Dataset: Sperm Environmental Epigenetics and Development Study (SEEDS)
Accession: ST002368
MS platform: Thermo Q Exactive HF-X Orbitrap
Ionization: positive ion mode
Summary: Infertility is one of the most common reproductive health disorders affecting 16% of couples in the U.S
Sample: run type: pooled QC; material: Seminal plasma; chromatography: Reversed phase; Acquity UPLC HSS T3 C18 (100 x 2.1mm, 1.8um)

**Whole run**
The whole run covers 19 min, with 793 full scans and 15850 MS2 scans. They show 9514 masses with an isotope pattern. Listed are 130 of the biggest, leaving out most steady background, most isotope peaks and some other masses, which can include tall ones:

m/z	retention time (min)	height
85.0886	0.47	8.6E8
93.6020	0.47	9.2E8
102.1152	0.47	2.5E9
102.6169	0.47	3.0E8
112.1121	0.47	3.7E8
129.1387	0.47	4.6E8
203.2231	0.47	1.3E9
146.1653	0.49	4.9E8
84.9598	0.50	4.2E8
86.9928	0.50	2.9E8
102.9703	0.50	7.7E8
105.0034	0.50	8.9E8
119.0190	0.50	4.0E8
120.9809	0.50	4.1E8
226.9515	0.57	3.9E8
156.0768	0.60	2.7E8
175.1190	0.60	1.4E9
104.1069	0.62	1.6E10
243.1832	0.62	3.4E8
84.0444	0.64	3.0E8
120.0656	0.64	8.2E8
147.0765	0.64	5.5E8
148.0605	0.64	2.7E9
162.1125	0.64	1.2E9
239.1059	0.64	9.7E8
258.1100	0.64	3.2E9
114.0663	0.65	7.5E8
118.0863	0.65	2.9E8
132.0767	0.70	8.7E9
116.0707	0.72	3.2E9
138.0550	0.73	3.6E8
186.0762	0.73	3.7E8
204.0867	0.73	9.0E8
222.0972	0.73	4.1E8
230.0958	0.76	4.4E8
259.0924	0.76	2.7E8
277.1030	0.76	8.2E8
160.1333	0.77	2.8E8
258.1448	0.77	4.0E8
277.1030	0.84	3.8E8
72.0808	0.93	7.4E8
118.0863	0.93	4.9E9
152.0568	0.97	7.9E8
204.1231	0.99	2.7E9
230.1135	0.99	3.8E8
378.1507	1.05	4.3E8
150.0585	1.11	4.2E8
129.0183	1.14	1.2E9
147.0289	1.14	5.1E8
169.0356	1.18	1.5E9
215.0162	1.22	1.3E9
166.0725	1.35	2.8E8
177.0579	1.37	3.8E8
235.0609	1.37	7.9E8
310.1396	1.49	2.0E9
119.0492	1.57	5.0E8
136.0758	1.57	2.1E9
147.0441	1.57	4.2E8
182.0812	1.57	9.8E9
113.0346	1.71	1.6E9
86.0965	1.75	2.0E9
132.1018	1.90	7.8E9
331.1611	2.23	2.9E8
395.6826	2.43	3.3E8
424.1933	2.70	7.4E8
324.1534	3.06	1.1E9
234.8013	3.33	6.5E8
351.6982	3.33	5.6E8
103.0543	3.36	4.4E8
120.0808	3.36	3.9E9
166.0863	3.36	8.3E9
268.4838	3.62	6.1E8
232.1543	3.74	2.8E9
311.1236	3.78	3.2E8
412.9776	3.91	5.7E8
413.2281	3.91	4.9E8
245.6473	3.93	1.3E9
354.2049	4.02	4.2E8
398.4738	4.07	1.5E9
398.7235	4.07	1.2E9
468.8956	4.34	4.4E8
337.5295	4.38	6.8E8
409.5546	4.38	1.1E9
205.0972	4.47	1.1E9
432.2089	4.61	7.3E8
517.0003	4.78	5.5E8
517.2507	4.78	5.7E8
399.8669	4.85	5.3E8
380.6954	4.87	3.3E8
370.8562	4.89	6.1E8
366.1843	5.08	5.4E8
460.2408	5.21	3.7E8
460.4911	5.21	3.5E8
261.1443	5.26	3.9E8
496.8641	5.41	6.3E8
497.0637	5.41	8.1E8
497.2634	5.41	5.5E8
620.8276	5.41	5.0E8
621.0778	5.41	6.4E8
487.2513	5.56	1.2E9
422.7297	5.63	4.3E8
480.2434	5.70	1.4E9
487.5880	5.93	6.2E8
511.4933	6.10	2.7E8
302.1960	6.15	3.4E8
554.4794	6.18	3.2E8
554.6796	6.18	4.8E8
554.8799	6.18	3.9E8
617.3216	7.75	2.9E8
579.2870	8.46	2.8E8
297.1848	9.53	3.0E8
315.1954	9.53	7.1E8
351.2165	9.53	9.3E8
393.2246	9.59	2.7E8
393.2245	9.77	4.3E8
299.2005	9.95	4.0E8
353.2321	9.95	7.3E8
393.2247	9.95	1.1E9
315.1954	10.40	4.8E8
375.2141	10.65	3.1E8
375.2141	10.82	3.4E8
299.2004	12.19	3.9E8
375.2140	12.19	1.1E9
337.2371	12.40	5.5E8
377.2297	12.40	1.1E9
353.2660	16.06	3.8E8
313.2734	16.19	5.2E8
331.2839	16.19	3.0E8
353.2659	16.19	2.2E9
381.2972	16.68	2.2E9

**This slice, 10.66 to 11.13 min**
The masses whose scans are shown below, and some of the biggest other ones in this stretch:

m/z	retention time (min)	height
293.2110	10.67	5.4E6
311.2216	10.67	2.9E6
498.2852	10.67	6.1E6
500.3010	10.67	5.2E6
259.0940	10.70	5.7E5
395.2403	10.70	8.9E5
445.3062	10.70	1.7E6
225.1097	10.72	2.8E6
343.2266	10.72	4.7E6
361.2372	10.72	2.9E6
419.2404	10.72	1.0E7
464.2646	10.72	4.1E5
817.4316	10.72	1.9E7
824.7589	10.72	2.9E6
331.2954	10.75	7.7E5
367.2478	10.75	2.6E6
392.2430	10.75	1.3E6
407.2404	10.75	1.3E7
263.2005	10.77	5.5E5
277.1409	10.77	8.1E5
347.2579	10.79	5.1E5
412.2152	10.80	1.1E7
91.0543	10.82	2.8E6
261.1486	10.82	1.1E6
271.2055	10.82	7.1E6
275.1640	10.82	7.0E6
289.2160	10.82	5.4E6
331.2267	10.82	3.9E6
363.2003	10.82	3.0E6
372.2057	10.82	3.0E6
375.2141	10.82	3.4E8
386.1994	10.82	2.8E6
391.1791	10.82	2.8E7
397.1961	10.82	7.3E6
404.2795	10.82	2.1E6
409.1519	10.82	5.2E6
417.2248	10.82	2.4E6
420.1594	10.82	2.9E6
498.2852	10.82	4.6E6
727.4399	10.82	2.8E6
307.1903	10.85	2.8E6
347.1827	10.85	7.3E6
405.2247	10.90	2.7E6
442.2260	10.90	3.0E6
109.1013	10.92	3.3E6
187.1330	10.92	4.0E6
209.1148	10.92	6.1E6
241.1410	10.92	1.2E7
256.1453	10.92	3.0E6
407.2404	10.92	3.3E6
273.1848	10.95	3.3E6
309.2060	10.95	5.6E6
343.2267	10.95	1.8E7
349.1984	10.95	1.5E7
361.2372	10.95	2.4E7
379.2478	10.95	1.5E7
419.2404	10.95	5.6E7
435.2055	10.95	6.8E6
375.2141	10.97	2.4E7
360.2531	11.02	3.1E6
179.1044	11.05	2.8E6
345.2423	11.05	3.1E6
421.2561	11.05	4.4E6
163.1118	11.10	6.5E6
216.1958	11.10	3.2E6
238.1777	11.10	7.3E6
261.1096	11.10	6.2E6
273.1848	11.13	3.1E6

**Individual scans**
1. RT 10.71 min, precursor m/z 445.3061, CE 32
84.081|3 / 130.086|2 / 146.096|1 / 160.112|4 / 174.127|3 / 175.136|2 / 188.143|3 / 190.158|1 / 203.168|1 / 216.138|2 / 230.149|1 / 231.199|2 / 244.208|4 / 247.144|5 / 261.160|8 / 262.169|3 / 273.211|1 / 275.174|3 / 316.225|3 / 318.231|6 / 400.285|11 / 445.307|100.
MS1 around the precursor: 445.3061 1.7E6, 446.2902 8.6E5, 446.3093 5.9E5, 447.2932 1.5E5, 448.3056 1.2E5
Precursor loses CH3NO to 400.285. Fragments with one fitting formula: 160.112 C11H14N+, 146.096 C10H12N+, 130.086 C6H12NO2+, 84.081 C5H10N+. Commonly read as 84.081 (lysine or pipecolate immonium), though other structures fit.

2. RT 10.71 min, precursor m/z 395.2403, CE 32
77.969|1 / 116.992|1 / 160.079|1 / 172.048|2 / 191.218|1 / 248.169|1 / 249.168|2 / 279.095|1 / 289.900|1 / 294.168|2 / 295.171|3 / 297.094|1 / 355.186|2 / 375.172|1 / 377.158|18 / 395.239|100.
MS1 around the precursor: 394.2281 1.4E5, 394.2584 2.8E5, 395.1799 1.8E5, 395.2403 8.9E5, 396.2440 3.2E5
Ion formula probably C20H36NaO6+. This scan alone may not settle the call.

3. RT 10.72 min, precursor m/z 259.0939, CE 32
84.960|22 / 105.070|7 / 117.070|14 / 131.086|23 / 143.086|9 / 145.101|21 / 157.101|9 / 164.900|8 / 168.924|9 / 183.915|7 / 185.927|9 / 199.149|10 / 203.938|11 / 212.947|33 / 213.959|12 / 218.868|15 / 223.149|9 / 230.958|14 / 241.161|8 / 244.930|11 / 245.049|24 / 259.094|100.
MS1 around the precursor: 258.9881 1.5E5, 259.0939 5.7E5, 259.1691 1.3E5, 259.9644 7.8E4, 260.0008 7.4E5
Fragments with one fitting formula: 157.101 C12H13+, 145.101 C11H13+, 117.070 C9H9+, 105.070 C8H9+.

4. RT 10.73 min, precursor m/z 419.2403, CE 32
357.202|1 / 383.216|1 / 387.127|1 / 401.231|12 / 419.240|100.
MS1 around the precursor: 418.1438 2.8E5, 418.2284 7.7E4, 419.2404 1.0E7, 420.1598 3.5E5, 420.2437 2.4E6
Likely formula C22H36O6 ([M+Na]+, ion C22H36NaO6+). Class: Fatty Acyls.
Peak assignments:
419.240 C22H36NaO6+ (precursor)
401.231 C22H34NaO5+ (loss of H2O)
Chance of each structure for C22H36O6 [M+Na]+:
CCCCCC1(C=CC2C(O)CC(O)C2CC=CCCCC(=O)O)OCCO1: 11%
CC(O)CCC(C)(C)C(O)C=CC1C(O)CC(=O)C1CC=CCCCC(=O)O: 6%
16,16-dimethyl-6-keto Prostaglandin E1, CCCCC(C)(C)C(O)C=CC1C(O)CC(=O)C1CC(=O)CCCCC(=O)O: 5%
CCCCCC(O)C=CC1C(O)CC(=O)C1CC=CCCCC(=O)OCCO (in silico): 3%
other: 75%

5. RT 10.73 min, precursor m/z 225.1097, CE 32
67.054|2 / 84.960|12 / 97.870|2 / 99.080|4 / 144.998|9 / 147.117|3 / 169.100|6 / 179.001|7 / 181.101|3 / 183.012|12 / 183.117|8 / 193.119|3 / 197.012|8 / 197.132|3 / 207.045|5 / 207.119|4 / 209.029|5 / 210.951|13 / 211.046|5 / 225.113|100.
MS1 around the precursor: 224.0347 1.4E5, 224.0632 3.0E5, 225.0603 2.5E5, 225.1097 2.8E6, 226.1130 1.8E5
Fragments with one fitting formula: 67.054 C5H7+.

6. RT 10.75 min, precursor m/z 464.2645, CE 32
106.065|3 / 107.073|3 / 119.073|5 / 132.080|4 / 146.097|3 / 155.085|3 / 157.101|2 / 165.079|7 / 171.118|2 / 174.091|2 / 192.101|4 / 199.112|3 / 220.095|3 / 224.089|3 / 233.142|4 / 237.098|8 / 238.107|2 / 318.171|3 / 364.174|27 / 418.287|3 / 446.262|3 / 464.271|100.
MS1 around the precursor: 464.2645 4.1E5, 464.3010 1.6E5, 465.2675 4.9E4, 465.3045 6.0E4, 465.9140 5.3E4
Fragments with one fitting formula: 155.085 C12H11+, 146.097 C10H12N+, 132.080 C9H10N+, 106.065 C7H8N+.

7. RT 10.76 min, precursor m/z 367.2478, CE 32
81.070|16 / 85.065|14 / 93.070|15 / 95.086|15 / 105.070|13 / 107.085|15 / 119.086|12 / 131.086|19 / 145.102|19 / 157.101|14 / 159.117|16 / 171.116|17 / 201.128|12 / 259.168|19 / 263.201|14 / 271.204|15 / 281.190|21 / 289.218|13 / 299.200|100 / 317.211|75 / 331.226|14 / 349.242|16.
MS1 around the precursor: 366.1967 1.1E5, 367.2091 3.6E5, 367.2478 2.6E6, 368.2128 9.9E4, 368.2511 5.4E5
Ion formula C21H35O5+; adduct and structure open.
Peak assignments:
331.226 C21H31O3+ (loss of 2 H2O)
317.211 C20H29O3+
299.200 C20H27O2+
281.190 C20H25O+
263.201 C17H27O2+
201.128 C14H17O+
159.117 C12H15+
157.101 C12H13+
145.102 C11H13+
131.086 C10H11+
119.086 C9H11+
107.085 C8H11+
105.070 C8H9+
95.086 C7H11+
93.070 C7H9+
85.065 C5H9O+
81.070 C6H9+

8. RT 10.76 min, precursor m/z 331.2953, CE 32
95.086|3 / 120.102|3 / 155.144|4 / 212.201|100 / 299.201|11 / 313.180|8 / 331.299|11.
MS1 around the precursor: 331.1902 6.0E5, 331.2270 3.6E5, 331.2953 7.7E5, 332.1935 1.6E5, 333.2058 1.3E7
Likely formula C18H39N2O3 ([M]+, ion C18H39N2O3+). Class: Fatty Acyls. This scan alone may not settle the call. The spectrum may be mixed.
Peak assignments:
331.299 C18H39N2O3+ (precursor)
212.201 C13H26NO+
155.144 C10H19O+
Chance of each structure for C18H39N2O3 [M]+:
CCCCCCCCCC(=O)NCCC[N+](C)(C)CC(O)CO: 46%
other: 54%

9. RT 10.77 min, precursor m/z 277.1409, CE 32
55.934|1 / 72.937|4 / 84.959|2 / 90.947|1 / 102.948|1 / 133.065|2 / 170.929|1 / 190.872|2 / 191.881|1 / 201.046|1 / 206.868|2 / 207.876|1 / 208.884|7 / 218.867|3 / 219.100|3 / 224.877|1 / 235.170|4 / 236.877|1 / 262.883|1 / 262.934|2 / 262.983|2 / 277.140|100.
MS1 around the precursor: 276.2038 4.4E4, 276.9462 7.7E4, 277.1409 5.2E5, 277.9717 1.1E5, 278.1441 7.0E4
Reads as inorganic or metal-containing ion.

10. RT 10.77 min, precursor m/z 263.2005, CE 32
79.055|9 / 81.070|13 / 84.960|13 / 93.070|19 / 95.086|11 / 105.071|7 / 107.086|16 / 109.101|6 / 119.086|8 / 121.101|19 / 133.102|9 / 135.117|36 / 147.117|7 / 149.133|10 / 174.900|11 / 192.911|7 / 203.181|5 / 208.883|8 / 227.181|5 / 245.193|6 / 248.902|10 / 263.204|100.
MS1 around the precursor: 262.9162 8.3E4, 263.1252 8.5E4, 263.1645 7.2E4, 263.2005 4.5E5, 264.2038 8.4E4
Formula candidates: C17H27O2+, score 0.88. If C17H27O2+: fragment formulas: 149.133 C11H17+, 147.117 C11H15+, 135.117 C10H15+, 133.102 C10H13+, 121.101 C9H13+, 119.086 C9H11+, 109.101 C8H13+, 107.086 C8H11+, 105.071 C8H9+, 95.086 C7H11+, 93.070 C7H9+, 81.070 C6H9+, 79.055 C6H7+.

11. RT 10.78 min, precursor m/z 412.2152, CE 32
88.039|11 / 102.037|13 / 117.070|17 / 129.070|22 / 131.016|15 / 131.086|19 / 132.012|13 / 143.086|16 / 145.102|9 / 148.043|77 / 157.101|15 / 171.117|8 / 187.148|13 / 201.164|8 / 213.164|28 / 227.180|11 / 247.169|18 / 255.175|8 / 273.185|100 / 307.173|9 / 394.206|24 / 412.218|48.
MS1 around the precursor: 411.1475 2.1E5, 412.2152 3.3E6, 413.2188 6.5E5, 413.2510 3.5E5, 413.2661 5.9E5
Ion formula C21H34NO5S+; adduct and structure open.
Peak assignments:
412.218 C21H34NO5S+ (precursor)
394.206 C21H32NO4S+ (loss of H2O)
307.173 C18H27O2S+
273.185 C18H25O2+
255.175 C18H23O+
247.169 C16H23O2+
227.180 C17H23+
213.164 C16H21+
201.164 C15H21+
187.148 C14H19+
171.117 C13H15+
157.101 C12H13+
148.043 C5H10NO2S+
145.102 C11H13+
143.086 C11H11+
132.012 C4H6NO2S+
131.086 C10H11+
131.016 C5H7O2S+
129.070 C10H9+
117.070 C9H9+
102.037 C4H8NS+
88.039 C3H6NO2+

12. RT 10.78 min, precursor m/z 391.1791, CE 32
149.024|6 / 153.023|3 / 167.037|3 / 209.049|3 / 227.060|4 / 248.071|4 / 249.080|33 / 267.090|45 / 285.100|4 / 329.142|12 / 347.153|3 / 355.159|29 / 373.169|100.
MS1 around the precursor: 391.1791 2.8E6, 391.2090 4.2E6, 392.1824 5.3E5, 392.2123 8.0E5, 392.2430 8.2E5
Precursor loses H2O to 373.169. The spectrum may be mixed.

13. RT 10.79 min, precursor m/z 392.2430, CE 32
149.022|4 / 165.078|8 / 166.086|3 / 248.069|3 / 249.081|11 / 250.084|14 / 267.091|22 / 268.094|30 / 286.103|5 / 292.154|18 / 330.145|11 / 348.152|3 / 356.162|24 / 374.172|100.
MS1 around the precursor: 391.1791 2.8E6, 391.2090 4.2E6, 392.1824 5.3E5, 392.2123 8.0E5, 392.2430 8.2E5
Ion formula C22H34NO5+; adduct and structure open. Another ion of the same compound would help confirm this. The spectrum may be mixed.

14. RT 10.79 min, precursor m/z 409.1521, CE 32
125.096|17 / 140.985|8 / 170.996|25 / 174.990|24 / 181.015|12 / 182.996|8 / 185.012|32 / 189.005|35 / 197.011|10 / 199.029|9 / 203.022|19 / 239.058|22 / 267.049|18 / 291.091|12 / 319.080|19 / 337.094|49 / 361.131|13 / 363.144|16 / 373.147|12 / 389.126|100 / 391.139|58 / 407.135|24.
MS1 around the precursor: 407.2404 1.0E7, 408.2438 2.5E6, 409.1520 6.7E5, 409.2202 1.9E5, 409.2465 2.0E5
Reads as metal adduct ion.

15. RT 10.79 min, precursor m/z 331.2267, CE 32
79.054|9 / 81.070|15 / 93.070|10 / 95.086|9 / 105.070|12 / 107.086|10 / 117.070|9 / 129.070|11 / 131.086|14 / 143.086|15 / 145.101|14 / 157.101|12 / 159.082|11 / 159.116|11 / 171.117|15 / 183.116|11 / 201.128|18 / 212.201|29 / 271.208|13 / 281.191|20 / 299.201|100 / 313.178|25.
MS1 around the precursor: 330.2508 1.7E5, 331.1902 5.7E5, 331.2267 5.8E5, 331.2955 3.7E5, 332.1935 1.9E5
Ion formula C21H31O3+; adduct and structure open.
Peak assignments:
299.201 C20H27O2+ (loss of CH4O)
201.128 C14H17O+
183.116 C14H15+
171.117 C13H15+
157.101 C12H13+
145.101 C11H13+
143.086 C11H11+
131.086 C10H11+
129.070 C10H9+
117.070 C9H9+
107.086 C8H11+
105.070 C8H9+
95.086 C7H11+
93.070 C7H9+
81.070 C6H9+
79.054 C6H7+

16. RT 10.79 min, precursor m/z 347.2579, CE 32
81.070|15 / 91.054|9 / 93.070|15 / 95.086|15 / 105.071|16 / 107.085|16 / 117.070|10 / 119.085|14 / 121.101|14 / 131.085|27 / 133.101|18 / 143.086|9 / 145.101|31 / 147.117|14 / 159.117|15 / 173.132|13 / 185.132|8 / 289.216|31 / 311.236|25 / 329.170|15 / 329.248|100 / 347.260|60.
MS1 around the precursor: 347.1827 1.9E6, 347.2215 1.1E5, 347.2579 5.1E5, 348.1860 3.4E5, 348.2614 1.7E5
Ion formula C22H35O3+; adduct and structure open.
Peak assignments:
347.260 C22H35O3+ (precursor)
329.248 C22H33O2+ (loss of H2O)
289.216 C19H29O2+ (loss of C3H6O)
185.132 C14H17+
173.132 C13H17+
159.117 C12H15+
147.117 C11H15+
145.101 C11H13+
143.086 C11H11+
133.101 C10H13+
131.085 C10H11+
121.101 C9H13+
119.085 C9H11+
117.070 C9H9+
107.085 C8H11+
105.071 C8H9+
95.086 C7H11+
93.070 C7H9+
91.054 C7H7+
81.070 C6H9+

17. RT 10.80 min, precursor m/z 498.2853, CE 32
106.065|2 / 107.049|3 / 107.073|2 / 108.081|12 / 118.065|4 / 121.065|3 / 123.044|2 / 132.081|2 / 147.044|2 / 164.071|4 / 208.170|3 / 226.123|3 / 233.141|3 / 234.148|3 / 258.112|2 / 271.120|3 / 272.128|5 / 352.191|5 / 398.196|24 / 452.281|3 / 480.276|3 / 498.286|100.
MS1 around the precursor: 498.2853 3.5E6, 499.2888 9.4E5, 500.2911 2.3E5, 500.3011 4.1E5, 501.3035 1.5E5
Ion formula C29H40NO6+; adduct and structure open. Class: Carboxylic acids and derivatives.
Peak assignments:
498.286 C29H40NO6+ (precursor)
480.276 C29H38NO5+ (loss of H2O)
452.281 C28H38NO4+ (loss of CH2O2)
398.196 C23H28NO5+
352.191 C22H26NO3+
272.128 C16H18NO3+
271.120 C16H17NO3+•
234.148 C14H20NO2+
233.141 C14H19NO2+•
226.123 C15H16NO+
208.170 C13H22NO+
164.071 C9H10NO2+
147.044 C9H7O2+
132.081 C9H10N+
123.044 C7H7O2+
121.065 C8H9O+
118.065 C8H8N+
108.081 C7H10N+
107.049 C7H7O+
106.065 C7H8N+

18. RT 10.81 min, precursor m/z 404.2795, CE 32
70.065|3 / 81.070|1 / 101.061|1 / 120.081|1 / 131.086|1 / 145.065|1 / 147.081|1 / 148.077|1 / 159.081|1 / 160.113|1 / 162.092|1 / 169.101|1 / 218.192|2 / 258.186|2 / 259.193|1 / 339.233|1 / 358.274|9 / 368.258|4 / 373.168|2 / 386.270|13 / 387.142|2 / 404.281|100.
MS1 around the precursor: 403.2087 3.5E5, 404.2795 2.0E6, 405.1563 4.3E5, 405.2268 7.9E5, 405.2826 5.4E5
Likely formula C24H37NO4 ([M+H]+, ion C24H38NO4+).
Peak assignments:
404.281 C24H38NO4+ (precursor)
386.270 C24H36NO3+ (loss of H2O)
368.258 C24H34NO2+ (loss of 2 H2O)
358.274 C23H36NO2+ (loss of CH2O2)
258.186 C17H24NO+
169.101 C13H13+
162.092 C10H12NO+
160.113 C11H14N+
159.081 C11H11O+
148.077 C9H10NO+
147.081 C10H11O+
145.065 C10H9O+
131.086 C10H11+
120.081 C8H10N+
81.070 C6H9+
70.065 C4H8N+

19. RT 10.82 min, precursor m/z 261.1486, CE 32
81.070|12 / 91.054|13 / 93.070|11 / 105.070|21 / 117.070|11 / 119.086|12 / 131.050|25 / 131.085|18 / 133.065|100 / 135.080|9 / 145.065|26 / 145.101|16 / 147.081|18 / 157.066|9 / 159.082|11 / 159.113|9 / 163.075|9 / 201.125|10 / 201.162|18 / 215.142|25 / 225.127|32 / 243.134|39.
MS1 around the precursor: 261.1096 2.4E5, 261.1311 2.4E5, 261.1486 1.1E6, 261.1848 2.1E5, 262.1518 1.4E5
Ion formula C16H21O3+; adduct and structure open.
Peak assignments:
225.127 C16H17O+ (loss of 2 H2O)
163.075 C10H11O2+ (loss of C6H10O)
157.066 C11H9O+
147.081 C10H11O+
145.101 C11H13+
145.065 C10H9O+
135.080 C9H11O+
133.065 C9H9O+
131.085 C10H11+
131.050 C9H7O+
119.086 C9H11+
117.070 C9H9+
105.070 C8H9+
93.070 C7H9+
91.054 C7H7+
81.070 C6H9+

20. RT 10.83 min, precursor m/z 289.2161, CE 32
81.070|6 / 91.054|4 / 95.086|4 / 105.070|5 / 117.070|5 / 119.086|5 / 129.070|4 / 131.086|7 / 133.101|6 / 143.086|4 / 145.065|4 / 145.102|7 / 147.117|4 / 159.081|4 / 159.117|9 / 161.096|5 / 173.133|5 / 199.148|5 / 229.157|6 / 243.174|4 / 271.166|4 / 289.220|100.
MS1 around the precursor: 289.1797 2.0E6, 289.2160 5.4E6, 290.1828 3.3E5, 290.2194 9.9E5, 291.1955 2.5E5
Formula C19H28O2, ion [M+H]+. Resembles Dehydroepiandrosterone (CC12CCC3C(CC=C4CC(O)CCC43C)C1CCC2=O) but not peak for peak; possibly an isomer. (Lipids and lipid-like molecules / Steroids and steroid derivatives).
Peak assignments:
199.148 C15H19+ (loss of C4H10O2)
173.133 C13H17+
159.117 C12H15+
147.117 C11H15+
145.102 C11H13+
143.086 C11H11+
133.101 C10H13+
131.086 C10H11+
129.070 C10H9+
119.086 C9H11+
117.070 C9H9+
105.070 C8H9+
95.086 C7H11+
91.054 C7H7+
81.070 C6H9+

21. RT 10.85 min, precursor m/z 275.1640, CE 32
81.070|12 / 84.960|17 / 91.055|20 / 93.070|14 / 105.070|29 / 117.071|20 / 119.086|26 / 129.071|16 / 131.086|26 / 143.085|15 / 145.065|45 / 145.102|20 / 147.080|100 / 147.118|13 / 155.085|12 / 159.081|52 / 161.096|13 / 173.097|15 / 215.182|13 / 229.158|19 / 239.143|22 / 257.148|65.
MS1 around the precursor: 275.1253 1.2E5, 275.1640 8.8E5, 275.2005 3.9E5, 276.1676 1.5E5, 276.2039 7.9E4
Ion formula C17H23O3+; adduct and structure open.
Peak assignments:
239.143 C17H19O+ (loss of 2 H2O)
173.097 C12H13O+
161.096 C11H13O+
159.081 C11H11O+
155.085 C12H11+
147.080 C10H11O+
145.102 C11H13+
145.065 C10H9O+
143.085 C11H11+
131.086 C10H11+
119.086 C9H11+
117.071 C9H9+
105.070 C8H9+
93.070 C7H9+
91.055 C7H7+
81.070 C6H9+

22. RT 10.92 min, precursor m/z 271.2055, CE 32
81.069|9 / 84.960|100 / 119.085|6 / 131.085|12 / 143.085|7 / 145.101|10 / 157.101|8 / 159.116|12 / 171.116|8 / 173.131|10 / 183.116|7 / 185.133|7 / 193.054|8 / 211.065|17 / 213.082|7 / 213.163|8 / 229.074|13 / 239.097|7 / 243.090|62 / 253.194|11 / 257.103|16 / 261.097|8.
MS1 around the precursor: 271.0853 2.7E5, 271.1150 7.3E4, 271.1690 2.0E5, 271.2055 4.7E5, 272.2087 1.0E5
Fragments with one fitting formula: 157.101 C12H13+, 145.101 C11H13+, 131.085 C10H11+, 119.085 C9H11+, 81.069 C6H9+. The spectrum may be mixed.

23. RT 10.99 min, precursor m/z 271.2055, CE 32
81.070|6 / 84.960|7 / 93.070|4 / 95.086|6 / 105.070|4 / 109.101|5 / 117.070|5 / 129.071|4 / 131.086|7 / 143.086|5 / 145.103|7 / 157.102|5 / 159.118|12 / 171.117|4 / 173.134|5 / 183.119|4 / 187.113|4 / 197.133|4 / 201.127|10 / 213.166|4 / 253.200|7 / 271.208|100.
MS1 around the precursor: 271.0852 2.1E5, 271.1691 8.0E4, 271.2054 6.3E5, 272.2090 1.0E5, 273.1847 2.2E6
Fragments with one fitting formula: 171.117 C13H15+, 143.086 C11H11+, 117.070 C9H9+, 109.101 C8H13+, 105.070 C8H9+, 95.086 C7H11+, 93.070 C7H9+, 81.070 C6H9+.

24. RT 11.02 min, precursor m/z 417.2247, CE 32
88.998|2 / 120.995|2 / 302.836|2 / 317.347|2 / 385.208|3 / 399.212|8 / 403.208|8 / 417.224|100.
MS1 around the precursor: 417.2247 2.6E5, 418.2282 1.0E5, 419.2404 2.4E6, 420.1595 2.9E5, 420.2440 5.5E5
Ion formula C22H34NaO6+; adduct and structure open. This scan alone may not settle the call.

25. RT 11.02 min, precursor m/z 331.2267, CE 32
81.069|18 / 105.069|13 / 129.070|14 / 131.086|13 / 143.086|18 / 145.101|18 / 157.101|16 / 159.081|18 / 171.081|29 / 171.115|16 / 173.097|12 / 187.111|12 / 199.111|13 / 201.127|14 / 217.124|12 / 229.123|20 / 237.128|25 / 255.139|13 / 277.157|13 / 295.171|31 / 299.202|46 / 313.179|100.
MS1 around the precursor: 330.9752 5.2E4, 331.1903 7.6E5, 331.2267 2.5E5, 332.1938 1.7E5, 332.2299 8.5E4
Ion formula C21H31O3+; adduct and structure open. This scan alone may not settle the call. The spectrum may be mixed.
Peak assignments:
299.202 C20H27O2+ (loss of CH4O)
229.123 C15H17O2+
201.127 C14H17O+
173.097 C12H13O+
171.081 C12H11O+
159.081 C11H11O+
157.101 C12H13+
145.101 C11H13+
143.086 C11H11+
131.086 C10H11+
129.070 C10H9+
105.069 C8H9+
81.069 C6H9+

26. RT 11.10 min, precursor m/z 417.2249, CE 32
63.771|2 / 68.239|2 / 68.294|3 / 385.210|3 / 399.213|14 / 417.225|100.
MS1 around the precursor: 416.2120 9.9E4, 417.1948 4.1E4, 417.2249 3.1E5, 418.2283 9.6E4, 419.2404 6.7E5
Likely formula C22H34O6 ([M+Na]+, ion C22H34NaO6+). This scan alone may not settle the call.
Peak assignments:
417.225 C22H34NaO6+ (precursor)
399.213 C22H32NaO5+ (loss of H2O)

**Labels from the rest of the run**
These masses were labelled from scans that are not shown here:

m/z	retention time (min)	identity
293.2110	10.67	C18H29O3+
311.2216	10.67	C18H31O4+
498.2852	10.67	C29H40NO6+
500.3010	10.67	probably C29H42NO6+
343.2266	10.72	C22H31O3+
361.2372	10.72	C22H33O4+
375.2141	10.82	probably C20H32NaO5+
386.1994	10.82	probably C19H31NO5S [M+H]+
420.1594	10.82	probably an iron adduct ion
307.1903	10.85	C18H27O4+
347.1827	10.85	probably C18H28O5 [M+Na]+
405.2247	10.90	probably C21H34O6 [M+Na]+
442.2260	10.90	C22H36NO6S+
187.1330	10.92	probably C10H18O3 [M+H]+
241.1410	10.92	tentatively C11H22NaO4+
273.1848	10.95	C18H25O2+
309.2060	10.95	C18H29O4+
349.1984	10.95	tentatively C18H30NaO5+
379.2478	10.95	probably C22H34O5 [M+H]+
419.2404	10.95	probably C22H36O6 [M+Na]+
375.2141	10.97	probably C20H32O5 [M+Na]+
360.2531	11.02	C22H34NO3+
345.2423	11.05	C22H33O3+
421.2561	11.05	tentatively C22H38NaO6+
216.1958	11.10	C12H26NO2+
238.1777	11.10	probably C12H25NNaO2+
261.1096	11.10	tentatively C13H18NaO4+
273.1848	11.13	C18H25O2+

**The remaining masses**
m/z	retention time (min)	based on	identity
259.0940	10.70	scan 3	unknown
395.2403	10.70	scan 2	tentatively C20H36NaO6+
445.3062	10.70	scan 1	unknown
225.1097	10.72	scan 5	unknown
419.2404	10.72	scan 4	probably C22H36O6 [M+Na]+
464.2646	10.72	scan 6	unknown
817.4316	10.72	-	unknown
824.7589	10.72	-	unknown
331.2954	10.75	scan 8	probably C18H39N2O3 [M]+ (the spectrum may be mixed)
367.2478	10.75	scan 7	C21H35O5+
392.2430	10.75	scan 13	probably C22H34NO5+ (the spectrum may be mixed)
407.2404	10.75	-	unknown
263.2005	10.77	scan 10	unknown
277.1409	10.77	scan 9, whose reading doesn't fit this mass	unknown
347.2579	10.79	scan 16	C22H35O3+
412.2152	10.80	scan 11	C21H34NO5S+
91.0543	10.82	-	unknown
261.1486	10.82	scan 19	C16H21O3+
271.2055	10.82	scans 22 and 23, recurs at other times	unknown (perhaps background, or a peak's tail)
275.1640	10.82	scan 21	C17H23O3+
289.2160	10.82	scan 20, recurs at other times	tentatively Dehydroepiandrosterone or an isomer, C19H28O2 [M+H]+ (perhaps background, or a peak's tail)
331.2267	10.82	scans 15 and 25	C21H31O3+
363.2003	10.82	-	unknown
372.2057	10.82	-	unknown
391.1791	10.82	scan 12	unknown
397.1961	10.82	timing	probably [M+2Na-H]+ of the molecule that gives 375.2141 (C20H32O5)
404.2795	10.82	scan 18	probably C24H37NO4 [M+H]+
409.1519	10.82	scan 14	probably a metal adduct ion
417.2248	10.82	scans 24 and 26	probably C22H34O6 [M+Na]+
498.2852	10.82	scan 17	C29H40NO6+
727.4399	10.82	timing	probably [2M+Na]+ of the molecule that gives 375.2141 (C20H32O5)
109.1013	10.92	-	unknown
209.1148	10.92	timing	probably [M+Na]+ of the molecule that gives 187.1330 (C10H18O3)
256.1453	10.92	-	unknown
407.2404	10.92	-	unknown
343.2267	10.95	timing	probably [M+H-2H2O]+ of the molecule that gives 379.2478 (C22H34O5)
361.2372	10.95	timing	probably [M+H-H2O]+ of the molecule that gives 379.2478 (C22H34O5)
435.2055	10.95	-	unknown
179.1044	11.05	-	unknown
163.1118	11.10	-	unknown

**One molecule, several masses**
- At 10.82 min, 3 masses probably come from one molecule, C20H32O5: 375.2141 [M+Na]+, 397.1961 [M+2Na-H]+ and 727.4399 [2M+Na]+.
- At 10.92 min, 2 masses probably come from one molecule, C10H18O3: 187.1330 [M+H]+ and 209.1148 [M+Na]+.
- At 10.95 min, 3 masses probably come from one molecule, C22H34O5: 379.2478 [M+H]+, 361.2372 [M+H-H2O]+ and 343.2267 [M+H-2H2O]+.